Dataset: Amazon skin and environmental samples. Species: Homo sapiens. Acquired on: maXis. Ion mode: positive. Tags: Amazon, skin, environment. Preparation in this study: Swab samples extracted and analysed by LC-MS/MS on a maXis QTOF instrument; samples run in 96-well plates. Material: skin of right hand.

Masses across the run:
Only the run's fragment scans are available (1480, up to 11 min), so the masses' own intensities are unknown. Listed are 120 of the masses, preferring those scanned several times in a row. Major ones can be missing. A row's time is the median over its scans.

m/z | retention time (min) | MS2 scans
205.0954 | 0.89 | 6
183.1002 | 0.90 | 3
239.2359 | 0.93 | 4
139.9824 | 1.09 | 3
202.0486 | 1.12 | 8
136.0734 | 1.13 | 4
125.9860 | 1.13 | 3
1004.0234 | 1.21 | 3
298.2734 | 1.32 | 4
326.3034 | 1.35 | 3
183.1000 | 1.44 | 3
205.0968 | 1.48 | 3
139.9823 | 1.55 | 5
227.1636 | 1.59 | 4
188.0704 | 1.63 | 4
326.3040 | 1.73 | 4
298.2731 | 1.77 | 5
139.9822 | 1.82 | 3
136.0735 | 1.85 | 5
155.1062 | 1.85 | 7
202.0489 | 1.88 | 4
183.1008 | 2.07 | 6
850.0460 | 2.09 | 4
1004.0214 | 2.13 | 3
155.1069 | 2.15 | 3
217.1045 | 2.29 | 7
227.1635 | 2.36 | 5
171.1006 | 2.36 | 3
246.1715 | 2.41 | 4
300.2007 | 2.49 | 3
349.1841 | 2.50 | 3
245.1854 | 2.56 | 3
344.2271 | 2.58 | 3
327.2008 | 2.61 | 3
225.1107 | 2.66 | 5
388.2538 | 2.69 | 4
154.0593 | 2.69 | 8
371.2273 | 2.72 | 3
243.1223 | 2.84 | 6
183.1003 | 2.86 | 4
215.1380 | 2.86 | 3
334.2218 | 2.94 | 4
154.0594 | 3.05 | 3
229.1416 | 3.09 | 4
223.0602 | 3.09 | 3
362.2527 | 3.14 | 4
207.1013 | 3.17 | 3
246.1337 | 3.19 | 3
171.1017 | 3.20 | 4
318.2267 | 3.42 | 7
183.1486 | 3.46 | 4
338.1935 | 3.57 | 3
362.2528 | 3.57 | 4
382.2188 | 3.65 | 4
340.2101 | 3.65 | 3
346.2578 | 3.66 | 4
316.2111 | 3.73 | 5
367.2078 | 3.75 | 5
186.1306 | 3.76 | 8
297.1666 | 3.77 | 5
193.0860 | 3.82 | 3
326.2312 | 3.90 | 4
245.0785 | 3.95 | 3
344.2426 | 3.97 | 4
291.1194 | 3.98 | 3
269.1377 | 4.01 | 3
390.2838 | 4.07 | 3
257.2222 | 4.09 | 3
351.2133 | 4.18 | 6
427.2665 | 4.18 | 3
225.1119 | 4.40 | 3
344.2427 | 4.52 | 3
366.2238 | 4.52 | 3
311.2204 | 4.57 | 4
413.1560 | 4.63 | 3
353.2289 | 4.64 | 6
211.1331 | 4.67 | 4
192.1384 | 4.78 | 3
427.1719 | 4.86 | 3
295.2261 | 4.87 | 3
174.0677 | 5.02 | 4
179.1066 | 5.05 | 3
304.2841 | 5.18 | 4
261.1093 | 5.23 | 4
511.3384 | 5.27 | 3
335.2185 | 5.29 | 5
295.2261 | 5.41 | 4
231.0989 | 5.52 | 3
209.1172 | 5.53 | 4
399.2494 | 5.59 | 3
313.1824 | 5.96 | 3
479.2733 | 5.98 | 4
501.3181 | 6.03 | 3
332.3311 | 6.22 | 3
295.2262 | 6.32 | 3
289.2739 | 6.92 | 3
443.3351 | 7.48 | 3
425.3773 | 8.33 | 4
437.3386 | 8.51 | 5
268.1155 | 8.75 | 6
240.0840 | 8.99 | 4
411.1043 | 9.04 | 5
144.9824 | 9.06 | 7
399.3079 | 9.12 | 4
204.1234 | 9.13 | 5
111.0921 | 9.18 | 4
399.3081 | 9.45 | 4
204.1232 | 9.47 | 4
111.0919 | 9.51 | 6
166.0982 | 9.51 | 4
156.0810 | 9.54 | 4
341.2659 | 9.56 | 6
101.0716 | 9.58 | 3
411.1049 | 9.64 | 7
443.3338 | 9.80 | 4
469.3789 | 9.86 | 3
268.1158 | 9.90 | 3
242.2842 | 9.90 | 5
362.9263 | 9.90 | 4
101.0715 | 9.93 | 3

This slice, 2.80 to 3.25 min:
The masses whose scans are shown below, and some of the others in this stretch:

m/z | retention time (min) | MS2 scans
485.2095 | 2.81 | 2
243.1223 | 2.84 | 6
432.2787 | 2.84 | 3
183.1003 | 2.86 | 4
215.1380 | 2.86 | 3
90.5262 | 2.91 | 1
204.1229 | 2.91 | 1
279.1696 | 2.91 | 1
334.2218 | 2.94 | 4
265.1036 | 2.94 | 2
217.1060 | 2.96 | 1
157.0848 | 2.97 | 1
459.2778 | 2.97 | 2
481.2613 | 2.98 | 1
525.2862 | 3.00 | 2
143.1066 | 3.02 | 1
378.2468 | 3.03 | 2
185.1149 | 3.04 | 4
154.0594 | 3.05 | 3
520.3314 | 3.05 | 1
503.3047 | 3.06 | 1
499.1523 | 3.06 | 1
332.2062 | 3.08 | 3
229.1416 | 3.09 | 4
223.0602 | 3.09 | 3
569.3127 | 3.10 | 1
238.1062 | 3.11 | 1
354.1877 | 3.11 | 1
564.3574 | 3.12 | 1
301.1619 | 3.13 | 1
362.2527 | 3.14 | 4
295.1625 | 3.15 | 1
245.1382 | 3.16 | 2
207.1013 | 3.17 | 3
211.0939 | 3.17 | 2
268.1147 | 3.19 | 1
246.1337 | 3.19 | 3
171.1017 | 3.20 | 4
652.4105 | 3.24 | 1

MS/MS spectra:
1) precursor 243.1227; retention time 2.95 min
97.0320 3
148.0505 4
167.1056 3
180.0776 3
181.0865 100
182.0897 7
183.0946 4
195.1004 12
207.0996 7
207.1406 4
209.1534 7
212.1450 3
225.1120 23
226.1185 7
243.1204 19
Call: C12H19O5+; most likely C12H18O5 as [M+H]+. No structure assigned. This scan alone may not settle the call. Confidence 0.73.
Assigned peaks:
- m/z 243.1204 precursor
- m/z 225.1120 C12H17O4+
- m/z 195.1004 C11H15O3+
- m/z 181.0865 C10H13O3+

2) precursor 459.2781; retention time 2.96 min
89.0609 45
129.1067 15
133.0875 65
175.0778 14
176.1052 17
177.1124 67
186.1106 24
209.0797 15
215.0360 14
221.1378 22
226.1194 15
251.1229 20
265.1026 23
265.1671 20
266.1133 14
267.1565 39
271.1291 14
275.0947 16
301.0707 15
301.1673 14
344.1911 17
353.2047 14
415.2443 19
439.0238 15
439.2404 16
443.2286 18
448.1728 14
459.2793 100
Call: [M+H]+ of C20H42O11; best candidate, uncertain: decaethylene glycol, OCCOCCOCCOCCOCCOCCOCCOCCOCCOCCO. Much of the strong signal is not assigned to this ion.

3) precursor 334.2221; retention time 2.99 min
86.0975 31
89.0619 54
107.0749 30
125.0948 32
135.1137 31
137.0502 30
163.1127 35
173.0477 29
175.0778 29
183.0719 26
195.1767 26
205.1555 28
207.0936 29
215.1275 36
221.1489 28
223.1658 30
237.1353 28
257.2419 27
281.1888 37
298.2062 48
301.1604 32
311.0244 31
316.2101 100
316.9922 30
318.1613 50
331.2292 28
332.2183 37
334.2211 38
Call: Precursor loses H2O to 316.2101. Small ions: 163.1127 C11H15O+, 86.0975 C5H12N+. Formula: undetermined. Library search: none.

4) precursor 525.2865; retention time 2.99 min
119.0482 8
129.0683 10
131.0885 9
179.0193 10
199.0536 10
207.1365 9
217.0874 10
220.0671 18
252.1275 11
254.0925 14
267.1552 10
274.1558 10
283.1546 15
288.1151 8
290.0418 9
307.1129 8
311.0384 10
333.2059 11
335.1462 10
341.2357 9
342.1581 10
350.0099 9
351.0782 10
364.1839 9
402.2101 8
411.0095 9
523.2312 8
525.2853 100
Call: Best ion formula, uncertain: C22H46NaO12+. Another ion of the same compound would help confirm this.

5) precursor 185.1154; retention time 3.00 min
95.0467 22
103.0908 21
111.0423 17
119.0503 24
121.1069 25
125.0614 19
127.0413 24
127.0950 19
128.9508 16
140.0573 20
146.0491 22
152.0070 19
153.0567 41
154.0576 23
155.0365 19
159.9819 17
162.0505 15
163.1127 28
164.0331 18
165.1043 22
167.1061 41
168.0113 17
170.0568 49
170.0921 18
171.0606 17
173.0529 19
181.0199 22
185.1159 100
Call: Precursor loses C2H7N to 140.0573. Formula: undetermined. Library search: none.

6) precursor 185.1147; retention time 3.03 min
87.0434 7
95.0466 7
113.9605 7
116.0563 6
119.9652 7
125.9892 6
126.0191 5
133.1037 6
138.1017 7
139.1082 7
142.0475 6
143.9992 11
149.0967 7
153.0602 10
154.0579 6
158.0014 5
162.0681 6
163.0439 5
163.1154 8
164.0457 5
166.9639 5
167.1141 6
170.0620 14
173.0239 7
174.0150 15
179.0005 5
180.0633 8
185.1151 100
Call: Precursor loses CH2O2 to 139.1082. Small ions: 87.0434 C4H7O2+. Formula: undetermined. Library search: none.

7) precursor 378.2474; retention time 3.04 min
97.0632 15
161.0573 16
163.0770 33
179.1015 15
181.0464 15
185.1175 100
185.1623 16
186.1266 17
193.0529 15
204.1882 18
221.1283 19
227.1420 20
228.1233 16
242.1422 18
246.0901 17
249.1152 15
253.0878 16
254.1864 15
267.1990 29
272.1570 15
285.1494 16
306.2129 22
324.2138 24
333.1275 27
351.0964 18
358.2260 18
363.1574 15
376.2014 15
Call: Precursor loses 3 H2O to 324.2138. Formula: undetermined. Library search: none.

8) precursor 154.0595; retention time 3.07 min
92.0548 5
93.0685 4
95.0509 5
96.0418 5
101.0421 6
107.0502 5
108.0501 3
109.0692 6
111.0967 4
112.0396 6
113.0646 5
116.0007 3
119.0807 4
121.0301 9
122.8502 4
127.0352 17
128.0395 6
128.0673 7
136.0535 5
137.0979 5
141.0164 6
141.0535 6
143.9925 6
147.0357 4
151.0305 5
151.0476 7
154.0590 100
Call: Best ion formula, uncertain: C4H9N3NaO2+. The call may need more than this one scan.

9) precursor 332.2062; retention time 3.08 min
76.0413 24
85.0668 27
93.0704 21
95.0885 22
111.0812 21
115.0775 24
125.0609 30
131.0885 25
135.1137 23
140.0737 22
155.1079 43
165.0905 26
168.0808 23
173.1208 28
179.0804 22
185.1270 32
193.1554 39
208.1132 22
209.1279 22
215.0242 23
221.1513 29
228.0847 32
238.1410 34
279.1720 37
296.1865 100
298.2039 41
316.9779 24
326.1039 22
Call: Best ion formula, uncertain: C16H30NO6+. The call may need more than this one scan.

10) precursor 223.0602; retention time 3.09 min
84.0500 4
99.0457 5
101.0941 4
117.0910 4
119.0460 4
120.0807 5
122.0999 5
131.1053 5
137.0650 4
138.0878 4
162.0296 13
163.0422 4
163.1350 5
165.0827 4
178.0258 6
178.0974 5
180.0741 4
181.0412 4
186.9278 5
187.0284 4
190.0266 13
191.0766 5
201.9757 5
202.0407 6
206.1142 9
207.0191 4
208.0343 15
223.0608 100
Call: Formula: undetermined. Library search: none.

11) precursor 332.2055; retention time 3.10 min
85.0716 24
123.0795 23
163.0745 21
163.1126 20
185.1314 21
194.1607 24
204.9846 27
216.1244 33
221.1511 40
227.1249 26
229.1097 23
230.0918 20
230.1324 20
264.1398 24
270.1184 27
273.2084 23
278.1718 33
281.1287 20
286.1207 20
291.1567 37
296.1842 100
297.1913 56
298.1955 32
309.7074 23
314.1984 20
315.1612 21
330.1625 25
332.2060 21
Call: Precursor loses 2 H2O to 296.1842, 3 H2O to 278.1718. Small ions: 163.1126 C11H15O+. Formula: undetermined. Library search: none.

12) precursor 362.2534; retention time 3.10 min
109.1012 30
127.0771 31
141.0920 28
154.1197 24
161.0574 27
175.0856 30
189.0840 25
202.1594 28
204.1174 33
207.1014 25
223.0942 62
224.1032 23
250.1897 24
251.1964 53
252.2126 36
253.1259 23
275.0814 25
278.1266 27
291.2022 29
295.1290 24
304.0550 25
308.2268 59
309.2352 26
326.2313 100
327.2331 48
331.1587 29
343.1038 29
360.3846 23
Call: Precursor loses 2 H2O to 326.2313. Small ions: 141.0920 C8H13O2+, 109.1012 C8H13+. Formula: undetermined. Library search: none.

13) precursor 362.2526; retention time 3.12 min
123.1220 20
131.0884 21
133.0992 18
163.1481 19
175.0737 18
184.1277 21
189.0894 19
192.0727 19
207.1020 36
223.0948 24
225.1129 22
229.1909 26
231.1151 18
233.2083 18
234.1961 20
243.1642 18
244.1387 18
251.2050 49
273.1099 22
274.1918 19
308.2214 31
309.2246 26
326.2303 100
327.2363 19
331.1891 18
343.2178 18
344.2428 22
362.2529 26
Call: Best ion formula, uncertain: C18H36NO6+. The call may need more than this one scan. Much of the strong signal is not assigned to this ion.

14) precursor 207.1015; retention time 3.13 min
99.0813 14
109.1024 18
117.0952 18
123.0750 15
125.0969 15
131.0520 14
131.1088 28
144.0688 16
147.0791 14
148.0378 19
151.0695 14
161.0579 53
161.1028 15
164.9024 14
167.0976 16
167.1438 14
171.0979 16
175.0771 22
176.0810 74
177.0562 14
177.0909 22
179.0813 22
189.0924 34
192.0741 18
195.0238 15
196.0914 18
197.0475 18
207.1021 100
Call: Best ion formula, uncertain: C12H15O3+. Much of the strong signal is not assigned to this ion.

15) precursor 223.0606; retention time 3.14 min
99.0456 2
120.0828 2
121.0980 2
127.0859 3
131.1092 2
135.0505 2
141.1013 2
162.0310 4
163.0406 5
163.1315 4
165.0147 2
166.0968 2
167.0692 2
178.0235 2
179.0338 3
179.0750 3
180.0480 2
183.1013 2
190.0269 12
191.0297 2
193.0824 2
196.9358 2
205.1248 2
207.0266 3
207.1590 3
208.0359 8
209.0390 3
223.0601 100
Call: Composition C11H11O5+; not identified further.

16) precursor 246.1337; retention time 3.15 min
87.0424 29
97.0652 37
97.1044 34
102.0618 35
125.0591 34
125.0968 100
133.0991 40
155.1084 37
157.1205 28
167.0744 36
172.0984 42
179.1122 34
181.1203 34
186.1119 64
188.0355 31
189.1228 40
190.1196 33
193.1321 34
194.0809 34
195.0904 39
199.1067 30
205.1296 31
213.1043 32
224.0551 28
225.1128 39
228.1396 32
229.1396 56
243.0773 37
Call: Best ion formula, uncertain: C11H20NO5+. This scan alone may not settle the call. Much of the strong signal is not assigned to this ion.

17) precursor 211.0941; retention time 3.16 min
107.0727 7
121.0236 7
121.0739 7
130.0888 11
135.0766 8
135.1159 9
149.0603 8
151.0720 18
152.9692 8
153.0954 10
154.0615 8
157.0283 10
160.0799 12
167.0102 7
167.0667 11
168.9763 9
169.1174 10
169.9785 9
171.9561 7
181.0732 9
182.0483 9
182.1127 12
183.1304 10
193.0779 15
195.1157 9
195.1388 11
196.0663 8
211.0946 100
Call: Best ion formula, uncertain: C9H16NaO4+.

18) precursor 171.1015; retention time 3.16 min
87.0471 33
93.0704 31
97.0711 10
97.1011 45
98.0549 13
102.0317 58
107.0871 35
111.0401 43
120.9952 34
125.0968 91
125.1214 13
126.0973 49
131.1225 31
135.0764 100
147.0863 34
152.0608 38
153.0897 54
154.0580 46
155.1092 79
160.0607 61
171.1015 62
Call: Composition C9H15O3+; not identified further.

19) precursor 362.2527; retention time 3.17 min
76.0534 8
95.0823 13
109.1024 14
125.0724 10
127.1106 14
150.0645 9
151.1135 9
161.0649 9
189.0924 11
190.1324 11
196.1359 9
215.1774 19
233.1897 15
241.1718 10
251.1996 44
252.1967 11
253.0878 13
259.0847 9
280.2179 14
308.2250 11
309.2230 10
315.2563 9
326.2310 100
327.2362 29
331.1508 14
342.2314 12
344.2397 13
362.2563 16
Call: Best ion formula, uncertain: C18H36NO6+. The call may need more than this one scan.

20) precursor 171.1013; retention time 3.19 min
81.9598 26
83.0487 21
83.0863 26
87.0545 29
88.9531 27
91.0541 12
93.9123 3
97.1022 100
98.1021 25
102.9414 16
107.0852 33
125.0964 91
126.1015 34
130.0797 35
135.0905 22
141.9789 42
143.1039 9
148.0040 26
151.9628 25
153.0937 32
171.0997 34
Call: C9H15O3+; most likely C9H14O3 as [M+H]+. No structure assigned.

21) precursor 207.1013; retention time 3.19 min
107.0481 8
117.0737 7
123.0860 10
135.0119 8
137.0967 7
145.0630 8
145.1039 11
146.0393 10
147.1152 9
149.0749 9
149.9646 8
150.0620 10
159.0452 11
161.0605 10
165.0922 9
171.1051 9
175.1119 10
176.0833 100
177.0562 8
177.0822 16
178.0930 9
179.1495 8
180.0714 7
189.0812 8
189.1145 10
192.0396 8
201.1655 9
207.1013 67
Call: Best ion formula, uncertain: C12H15O3+. Confidence 0.81.
Structure candidates, most likely first:
- 3,4,5-Trimethoxycinnamyl alcohol, COc1cc(C=CCO)cc(OC)c1OC as [M+H-H2O]+ 0.10
- 6,7-dimethoxy-4-methyl-1H-isochromene, COc1cc2c(cc1OC)C(C)=COC2 as [M+H]+ 0.04
- something else 0.86
Assigned peaks:
- m/z 207.1013 precursor
- m/z 176.0833 C11H12O2+•
- m/z 161.0605 C10H9O2+
- m/z 137.0967 C9H13O+

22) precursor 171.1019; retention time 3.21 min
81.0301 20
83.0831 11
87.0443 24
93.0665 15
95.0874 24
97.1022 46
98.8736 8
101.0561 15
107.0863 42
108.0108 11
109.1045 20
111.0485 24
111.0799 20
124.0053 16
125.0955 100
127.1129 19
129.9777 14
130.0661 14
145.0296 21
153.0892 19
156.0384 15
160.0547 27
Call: Composition C9H15O3+; not identified further.

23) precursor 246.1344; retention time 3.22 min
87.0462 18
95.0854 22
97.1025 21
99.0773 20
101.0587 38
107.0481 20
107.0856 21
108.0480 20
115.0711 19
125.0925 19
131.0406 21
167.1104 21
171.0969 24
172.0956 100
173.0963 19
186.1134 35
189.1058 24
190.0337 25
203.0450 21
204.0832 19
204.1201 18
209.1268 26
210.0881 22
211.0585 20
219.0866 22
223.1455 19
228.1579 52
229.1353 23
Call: Best ion formula, uncertain: C11H20NO5+. This scan alone may not settle the call. Much of the strong signal is not assigned to this ion.

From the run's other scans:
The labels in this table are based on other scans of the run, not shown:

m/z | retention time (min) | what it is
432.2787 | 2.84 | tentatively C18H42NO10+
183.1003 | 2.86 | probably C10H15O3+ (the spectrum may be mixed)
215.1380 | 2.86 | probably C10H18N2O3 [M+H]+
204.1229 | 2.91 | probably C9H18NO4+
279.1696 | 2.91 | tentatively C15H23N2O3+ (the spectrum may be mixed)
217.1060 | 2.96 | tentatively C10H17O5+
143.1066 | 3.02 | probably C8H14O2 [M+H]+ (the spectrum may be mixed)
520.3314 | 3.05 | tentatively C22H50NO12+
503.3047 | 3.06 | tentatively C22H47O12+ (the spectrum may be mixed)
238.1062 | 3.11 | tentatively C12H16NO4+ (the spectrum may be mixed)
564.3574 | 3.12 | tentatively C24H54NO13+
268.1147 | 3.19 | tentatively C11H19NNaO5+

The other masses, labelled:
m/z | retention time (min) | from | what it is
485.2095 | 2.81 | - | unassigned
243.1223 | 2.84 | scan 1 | probably C12H18O5 [M+H]+
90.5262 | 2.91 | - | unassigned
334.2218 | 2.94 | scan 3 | unassigned
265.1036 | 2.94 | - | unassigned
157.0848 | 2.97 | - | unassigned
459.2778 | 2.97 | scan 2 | tentatively decaethylene glycol, C20H42O11 [M+H]+ (the spectrum may be mixed), usually a lab contaminant
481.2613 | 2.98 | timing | probably [M+Na]+ of the molecule that gives 459.2778 (tentatively decaethylene glycol), usually a lab contaminant
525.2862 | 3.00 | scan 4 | tentatively C22H46NaO12+, in a PEG-type series, so probably a contaminant
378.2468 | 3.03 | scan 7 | unassigned
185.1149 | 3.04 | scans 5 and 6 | unassigned
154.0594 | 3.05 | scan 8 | tentatively C4H9N3NaO2+
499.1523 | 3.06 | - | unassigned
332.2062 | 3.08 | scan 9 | tentatively C16H30NO6+
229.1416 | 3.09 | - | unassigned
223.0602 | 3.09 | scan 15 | probably C11H11O5+
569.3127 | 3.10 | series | probably a PEG-type polymer or detergent, one of a series with steps of C2H4O
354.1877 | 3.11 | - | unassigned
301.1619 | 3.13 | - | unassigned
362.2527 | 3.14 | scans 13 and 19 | tentatively C18H36NO6+ (the spectrum may be mixed)
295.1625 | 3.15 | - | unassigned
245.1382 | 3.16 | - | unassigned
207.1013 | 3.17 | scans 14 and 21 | tentatively C12H15O3+ (the spectrum may be mixed)
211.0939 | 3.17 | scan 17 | tentatively C9H16NaO4+
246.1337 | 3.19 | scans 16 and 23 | tentatively C11H20NO5+ (the spectrum may be mixed)
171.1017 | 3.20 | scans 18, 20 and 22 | probably C9H14O3 [M+H]+
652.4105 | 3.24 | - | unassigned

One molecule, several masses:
- At 2.97 min, 2 masses probably come from one molecule, tentatively decaethylene glycol (C20H42O11), usually a lab contaminant: 459.2778 [M+H]+ and 481.2613 [M+Na]+.